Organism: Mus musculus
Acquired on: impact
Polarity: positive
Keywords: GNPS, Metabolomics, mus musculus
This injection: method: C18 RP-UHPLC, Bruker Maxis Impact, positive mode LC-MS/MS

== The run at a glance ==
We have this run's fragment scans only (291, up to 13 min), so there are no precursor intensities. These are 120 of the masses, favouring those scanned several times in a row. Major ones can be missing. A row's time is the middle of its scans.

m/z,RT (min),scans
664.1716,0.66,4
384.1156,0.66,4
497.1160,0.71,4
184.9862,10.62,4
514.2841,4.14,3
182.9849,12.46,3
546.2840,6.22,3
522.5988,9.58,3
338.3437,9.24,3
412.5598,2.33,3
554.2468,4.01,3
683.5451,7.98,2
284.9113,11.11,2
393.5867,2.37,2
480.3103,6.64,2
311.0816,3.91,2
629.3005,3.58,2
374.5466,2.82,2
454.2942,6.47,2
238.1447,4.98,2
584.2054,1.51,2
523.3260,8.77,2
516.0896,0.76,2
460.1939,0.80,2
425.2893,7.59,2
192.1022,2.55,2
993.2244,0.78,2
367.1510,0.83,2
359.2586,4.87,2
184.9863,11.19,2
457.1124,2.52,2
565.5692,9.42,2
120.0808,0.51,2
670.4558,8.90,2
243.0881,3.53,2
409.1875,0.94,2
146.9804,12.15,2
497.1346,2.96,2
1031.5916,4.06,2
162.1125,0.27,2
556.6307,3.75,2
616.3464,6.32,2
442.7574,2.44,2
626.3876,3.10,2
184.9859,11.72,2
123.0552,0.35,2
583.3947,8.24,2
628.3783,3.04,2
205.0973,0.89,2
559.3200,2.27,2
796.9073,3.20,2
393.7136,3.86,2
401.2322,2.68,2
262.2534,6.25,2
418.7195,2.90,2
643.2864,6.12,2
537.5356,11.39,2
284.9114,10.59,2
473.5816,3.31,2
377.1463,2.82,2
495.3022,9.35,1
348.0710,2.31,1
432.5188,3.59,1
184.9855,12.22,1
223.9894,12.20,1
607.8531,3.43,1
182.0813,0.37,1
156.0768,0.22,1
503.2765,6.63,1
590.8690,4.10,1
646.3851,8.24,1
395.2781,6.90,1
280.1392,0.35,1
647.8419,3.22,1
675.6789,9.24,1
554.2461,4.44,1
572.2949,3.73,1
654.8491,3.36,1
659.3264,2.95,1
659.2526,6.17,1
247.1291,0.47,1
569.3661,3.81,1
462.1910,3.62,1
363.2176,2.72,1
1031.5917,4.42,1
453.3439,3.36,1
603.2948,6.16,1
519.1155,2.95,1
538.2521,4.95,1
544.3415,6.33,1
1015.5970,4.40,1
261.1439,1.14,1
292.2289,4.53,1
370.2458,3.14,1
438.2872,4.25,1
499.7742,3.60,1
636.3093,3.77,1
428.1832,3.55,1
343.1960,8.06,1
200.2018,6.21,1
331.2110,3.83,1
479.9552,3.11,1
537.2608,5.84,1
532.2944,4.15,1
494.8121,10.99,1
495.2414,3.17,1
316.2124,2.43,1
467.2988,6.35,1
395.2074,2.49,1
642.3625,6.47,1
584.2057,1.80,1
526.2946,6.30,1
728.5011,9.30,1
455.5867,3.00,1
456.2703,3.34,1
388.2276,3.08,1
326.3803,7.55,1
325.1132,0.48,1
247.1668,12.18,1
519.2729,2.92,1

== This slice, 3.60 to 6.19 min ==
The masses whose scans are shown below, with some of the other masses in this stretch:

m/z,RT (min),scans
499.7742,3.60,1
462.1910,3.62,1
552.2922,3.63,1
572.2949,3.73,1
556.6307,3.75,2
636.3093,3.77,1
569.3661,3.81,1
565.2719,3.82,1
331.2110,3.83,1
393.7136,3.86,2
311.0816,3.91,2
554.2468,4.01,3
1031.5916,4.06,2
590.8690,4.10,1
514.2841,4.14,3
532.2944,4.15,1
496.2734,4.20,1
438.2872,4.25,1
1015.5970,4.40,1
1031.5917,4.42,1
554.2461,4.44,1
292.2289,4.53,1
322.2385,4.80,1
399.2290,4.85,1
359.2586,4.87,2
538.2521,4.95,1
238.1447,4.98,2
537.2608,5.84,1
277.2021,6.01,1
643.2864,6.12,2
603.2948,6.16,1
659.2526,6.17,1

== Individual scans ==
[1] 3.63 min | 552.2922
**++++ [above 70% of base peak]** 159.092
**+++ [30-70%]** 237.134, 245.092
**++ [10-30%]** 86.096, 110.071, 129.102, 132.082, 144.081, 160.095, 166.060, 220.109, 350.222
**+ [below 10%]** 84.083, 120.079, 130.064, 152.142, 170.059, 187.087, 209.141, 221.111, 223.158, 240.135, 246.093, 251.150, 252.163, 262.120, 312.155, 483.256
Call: By mass alone: 144.081 C10H10N+, 132.082 C9H10N+, 110.071 C5H8N3+, 86.096 C5H12N+. Commonly read as 110.071 (histidine immonium), though other structures fit. No confident formula. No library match.

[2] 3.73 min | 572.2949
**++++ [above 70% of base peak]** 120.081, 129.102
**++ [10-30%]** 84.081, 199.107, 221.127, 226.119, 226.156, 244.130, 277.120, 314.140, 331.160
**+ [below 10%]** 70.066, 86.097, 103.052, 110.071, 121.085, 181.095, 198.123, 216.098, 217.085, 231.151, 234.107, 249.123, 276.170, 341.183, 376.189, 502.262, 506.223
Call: By mass alone: 120.081 C8H10N+, 86.097 C5H12N+, 84.081 C5H10N+. Commonly read as 120.081 (phenylalanine immonium), though other structures fit. No confident formula. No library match.

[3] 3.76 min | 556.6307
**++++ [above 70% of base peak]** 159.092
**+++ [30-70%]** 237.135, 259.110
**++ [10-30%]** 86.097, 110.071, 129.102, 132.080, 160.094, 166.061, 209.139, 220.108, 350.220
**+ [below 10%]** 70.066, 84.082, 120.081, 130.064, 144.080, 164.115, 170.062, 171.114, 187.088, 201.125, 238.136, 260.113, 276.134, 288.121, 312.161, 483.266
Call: By mass alone: 120.081 C8H10N+, 86.097 C5H12N+, 84.082 C5H10N+. No confident formula. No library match.

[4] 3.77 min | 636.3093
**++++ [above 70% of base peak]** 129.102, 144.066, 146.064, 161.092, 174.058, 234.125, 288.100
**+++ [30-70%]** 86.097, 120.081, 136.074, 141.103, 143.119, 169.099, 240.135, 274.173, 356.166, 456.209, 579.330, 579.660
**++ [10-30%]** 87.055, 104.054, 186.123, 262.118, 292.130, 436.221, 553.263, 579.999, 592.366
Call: By mass alone: 161.092 C6H13N2O3+, 144.066 C6H10NO3+, 143.119 C7H15N2O+, 141.103 C7H13N2O+, 120.081 C8H10N+, 87.055 C3H7N2O+, 86.097 C5H12N+. Commonly read as 120.081 (phenylalanine immonium), 86.097 (leucine or isoleucine immonium), though other structures fit. No confident formula. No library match.

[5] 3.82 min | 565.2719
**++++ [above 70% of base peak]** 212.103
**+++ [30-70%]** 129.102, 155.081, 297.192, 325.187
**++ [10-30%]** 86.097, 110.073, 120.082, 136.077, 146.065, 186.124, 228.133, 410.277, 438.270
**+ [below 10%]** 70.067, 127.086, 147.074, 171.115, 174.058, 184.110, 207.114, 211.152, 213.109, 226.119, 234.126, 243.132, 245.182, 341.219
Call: By mass alone: 136.077 C8H10NO+, 120.082 C8H10N+, 86.097 C5H12N+. Commonly read as 120.082 (phenylalanine immonium), though other structures fit. Candidate ion formulas, none certain: C23H41N4O12+, score 0.12. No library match.

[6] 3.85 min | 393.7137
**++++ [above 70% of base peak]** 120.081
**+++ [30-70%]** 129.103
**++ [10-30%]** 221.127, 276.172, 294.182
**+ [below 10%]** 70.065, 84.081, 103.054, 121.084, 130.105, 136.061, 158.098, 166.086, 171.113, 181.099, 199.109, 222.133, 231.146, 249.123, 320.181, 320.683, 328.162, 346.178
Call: By mass alone: 129.103 C6H13N2O+, 120.081 C8H10N+, 103.054 C8H7+, 84.081 C5H10N+, 70.065 C4H8N+. Commonly read as 120.081 (phenylalanine immonium), though other structures fit. No confident formula. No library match.

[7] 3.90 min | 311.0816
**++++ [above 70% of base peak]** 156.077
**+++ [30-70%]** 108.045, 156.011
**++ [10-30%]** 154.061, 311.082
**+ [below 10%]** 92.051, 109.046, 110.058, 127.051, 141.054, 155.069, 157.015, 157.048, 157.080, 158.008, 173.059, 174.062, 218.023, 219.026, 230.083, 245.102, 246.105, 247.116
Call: [M+H]+ of C12H14N4O4S, probably Sulfadimethoxine, COc1cc(NS(=O)(=O)c2ccc(N)cc2)nc(OC)n1. Confidence 0.79. Likely class: Benzene and substituted derivatives.
Candidates for C12H14N4O4S [M+H]+, with the chance of each:
Sulfadimethoxine, COc1cc(NS(=O)(=O)c2ccc(N)cc2)nc(OC)n1 0.79
sulphamoprine, COc1cc(OC)nc(NS(=O)(=O)c2ccc(N)cc2)n1 0.09
Sulfadoxine, COc1ncnc(NS(=O)(=O)c2ccc(N)cc2)c1OC 0.05
something else 0.07
Fragment ions:
m/z 92.051 C6H6N+ (*c1ccc(N)cc1)
m/z 108.045 C6H6NO+
m/z 141.054 C7H9O3+
m/z 154.061 C6H8N3O2+ (*Nc1cc(OC)nc(OC)n1)
m/z 156.011 C6H6NO2S+ (*S(=O)(=O)c1ccc(N)cc1)
m/z 156.077 C6H10N3O2+ (*Nc1cc(OC)nc(OC)n1)
m/z 218.023 C6H8N3O4S+ (*S(=O)(=O)Nc1cc(OC)nc(OC)n1)
m/z 245.102 C12H13N4O2+
m/z 311.082 C12H15N4O4S+ (precursor)

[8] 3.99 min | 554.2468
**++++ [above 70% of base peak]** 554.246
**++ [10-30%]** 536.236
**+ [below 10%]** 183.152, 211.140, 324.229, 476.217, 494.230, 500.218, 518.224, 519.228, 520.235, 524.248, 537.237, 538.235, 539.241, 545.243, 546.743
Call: Precursor loses H2O to 536.236, 2 H2O to 518.224. No confident formula. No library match.

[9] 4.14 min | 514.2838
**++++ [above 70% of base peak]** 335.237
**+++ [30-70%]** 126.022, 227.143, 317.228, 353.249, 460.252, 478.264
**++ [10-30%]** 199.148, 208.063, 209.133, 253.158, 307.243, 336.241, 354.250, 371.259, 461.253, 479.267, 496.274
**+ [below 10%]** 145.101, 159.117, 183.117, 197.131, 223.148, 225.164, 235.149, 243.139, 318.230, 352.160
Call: [M+H]+ of C26H43NO7S, probably 7-oxo-taurodeoxycholate, CC(CCC(=O)NCCS(=O)(=O)O)C1CCC2C3C(=O)CC4CC(O)CCC4(C)C3CC(O)C12C. Confidence 0.70. Likely class: Steroids and steroid derivatives.
Candidates for C26H43NO7S [M+H]+, with the chance of each:
7-oxo-taurodeoxycholate, CC(CCC(=O)NCCS(=O)(=O)O)C1CCC2C3C(=O)CC4CC(O)CCC4(C)C3CC(O)C12C 0.70
something else 0.30
Fragment ions:
m/z 126.022 C2H8NO3S+
m/z 145.101 C11H13+
m/z 159.117 C12H15+
m/z 183.117 C14H15+
m/z 199.148 C15H19+
m/z 208.063 C7H14NO4S+ (*C(C)CCC(=O)NCCS(=O)(=O)O)
m/z 209.133 C16H17+
m/z 223.148 C17H19+
m/z 225.164 C17H21+
m/z 227.143 C16H19O+
m/z 235.149 C18H19+
m/z 243.139 C16H19O2+
m/z 253.158 C18H21O+
m/z 307.243 C23H31+
m/z 335.237 C24H31O+
m/z 352.160 C18H26NO4S+
m/z 353.249 C24H33O2+
m/z 460.252 C26H38NO4S+
m/z 478.264 C26H40NO5S+
m/z 496.274 C26H42NO6S+

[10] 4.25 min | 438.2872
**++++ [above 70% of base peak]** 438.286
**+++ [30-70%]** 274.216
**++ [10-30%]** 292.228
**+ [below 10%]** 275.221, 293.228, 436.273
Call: Ion formula probably C24H40NO6+. Confidence 0.57.
Fragment ions:
m/z 274.216 C18H28NO+
m/z 292.228 C18H30NO2+
m/z 293.228 C22H29+
m/z 438.286 C24H40NO6+ (precursor)

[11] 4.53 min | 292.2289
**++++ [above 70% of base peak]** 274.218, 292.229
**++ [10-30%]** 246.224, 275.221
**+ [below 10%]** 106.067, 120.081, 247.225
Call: Precursor loses H2O to 274.218, CH2O2 to 246.224. By mass alone: 120.081 C8H10N+. No confident formula. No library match.

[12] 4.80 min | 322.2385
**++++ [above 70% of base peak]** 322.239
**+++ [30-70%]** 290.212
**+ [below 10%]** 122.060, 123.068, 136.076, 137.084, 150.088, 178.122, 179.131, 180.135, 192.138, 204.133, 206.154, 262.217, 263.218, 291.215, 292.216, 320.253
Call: [M+H]+ of C19H31NO3; a weak lead is methyl 12-(5-hydroxy-6-methyl-2-pyridinyl)dodecanoate, COC(=O)CCCCCCCCCCCc1ccc(O)c(C)n1 or something close to it. Confidence 0.51.
Candidates for C19H31NO3 [M+H]+, with the chance of each:
methyl 12-(5-hydroxy-6-methyl-2-pyridinyl)dodecanoate, COC(=O)CCCCCCCCCCCc1ccc(O)c(C)n1 0.27
something else 0.73
Fragment ions:
m/z 122.060 C7H8NO+
m/z 136.076 C8H10NO+
m/z 179.131 C11H17NO+•
m/z 192.138 C12H18NO+
m/z 262.217 C17H28NO+
m/z 290.212 C18H28NO2+
m/z 322.239 C19H32NO3+ (precursor)

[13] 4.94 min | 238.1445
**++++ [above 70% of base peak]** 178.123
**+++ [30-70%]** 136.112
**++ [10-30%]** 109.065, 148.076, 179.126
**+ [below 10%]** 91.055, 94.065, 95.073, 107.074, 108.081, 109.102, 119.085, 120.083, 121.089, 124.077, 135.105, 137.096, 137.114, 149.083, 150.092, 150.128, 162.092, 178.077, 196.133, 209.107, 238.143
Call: C13H20NO3+; most likely C13H19NO3 as [M+H]+. No structure assigned. Confidence 0.85.
Fragment ions:
m/z 108.081 C7H10N+
m/z 109.065 C7H9O+
m/z 119.085 C9H11+
m/z 136.112 C9H14N+
m/z 137.096 C9H13O+
m/z 148.076 C9H10NO+
m/z 150.128 C10H16N+
m/z 178.123 C11H16NO+
m/z 238.143 C13H20NO3+ (precursor)

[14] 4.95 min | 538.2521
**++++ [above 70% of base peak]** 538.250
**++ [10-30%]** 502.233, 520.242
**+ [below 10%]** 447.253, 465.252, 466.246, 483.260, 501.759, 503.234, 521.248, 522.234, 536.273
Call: Precursor loses H2O to 520.242, 2 H2O to 502.233. Candidate ion formulas, none certain: C30H34F2N3O4+, score 0.17. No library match.

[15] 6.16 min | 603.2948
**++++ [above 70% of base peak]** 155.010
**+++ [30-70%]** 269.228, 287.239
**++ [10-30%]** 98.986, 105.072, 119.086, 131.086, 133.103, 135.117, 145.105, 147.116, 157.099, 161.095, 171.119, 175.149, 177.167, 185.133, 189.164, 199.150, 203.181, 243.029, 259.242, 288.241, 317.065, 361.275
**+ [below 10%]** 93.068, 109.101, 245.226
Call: Ion formula probably C29H48O11P+. Confidence 0.73.
Fragment ions:
m/z 109.101 C8H13+
m/z 119.086 C9H11+
m/z 131.086 C10H11+
m/z 135.117 C10H15+
m/z 155.010 C3H8O5P+
m/z 175.149 C13H19+
m/z 185.133 C14H17+
m/z 189.164 C14H21+
m/z 199.150 C15H19+
m/z 203.181 C15H23+
m/z 243.029 C13H7O5+
m/z 245.226 C18H29+
m/z 259.242 C19H31+
m/z 269.228 C20H29+
m/z 287.239 C20H31O+
m/z 361.275 C23H37O3+

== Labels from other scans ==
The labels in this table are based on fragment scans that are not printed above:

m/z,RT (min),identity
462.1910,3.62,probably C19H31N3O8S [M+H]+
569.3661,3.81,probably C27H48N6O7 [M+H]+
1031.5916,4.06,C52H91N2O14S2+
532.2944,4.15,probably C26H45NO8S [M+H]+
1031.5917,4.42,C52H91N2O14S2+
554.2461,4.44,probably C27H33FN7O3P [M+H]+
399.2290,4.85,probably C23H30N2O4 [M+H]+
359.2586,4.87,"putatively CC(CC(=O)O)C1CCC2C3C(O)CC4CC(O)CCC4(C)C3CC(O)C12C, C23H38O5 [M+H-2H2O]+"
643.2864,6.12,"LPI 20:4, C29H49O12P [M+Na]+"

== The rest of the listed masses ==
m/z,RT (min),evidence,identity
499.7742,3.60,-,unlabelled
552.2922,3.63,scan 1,unlabelled
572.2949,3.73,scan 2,unlabelled
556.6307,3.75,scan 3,unlabelled
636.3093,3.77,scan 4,unlabelled
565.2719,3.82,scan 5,unlabelled
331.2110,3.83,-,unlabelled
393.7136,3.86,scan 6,unlabelled
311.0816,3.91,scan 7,"likely Sulfadimethoxine, C12H14N4O4S [M+H]+, often an added standard"
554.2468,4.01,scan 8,unlabelled
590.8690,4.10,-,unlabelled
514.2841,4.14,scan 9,"likely 7-oxo-taurodeoxycholate, C26H43NO7S [M+H]+"
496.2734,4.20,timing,probably [M+H-H2O]+ of the molecule that gives 514.2841 (likely 7-oxo-taurodeoxycholate)
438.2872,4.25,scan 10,tentatively C24H40NO6+
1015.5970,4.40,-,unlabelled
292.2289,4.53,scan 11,unlabelled
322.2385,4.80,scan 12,"tentatively methyl 12-(5-hydroxy-6-methyl-2-pyridinyl)dodecanoate or an isomer, C19H31NO3 [M+H]+"
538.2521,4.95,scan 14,unlabelled
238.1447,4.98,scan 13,probably C13H19NO3 [M+H]+
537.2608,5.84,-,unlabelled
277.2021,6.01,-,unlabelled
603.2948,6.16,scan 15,tentatively C29H48O11P+
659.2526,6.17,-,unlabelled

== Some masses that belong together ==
- At 4.14 min, 2 masses probably come from one molecule, likely 7-oxo-taurodeoxycholate (C26H43NO7S): 514.2841 [M+H]+ and 496.2734 [M+H-H2O]+.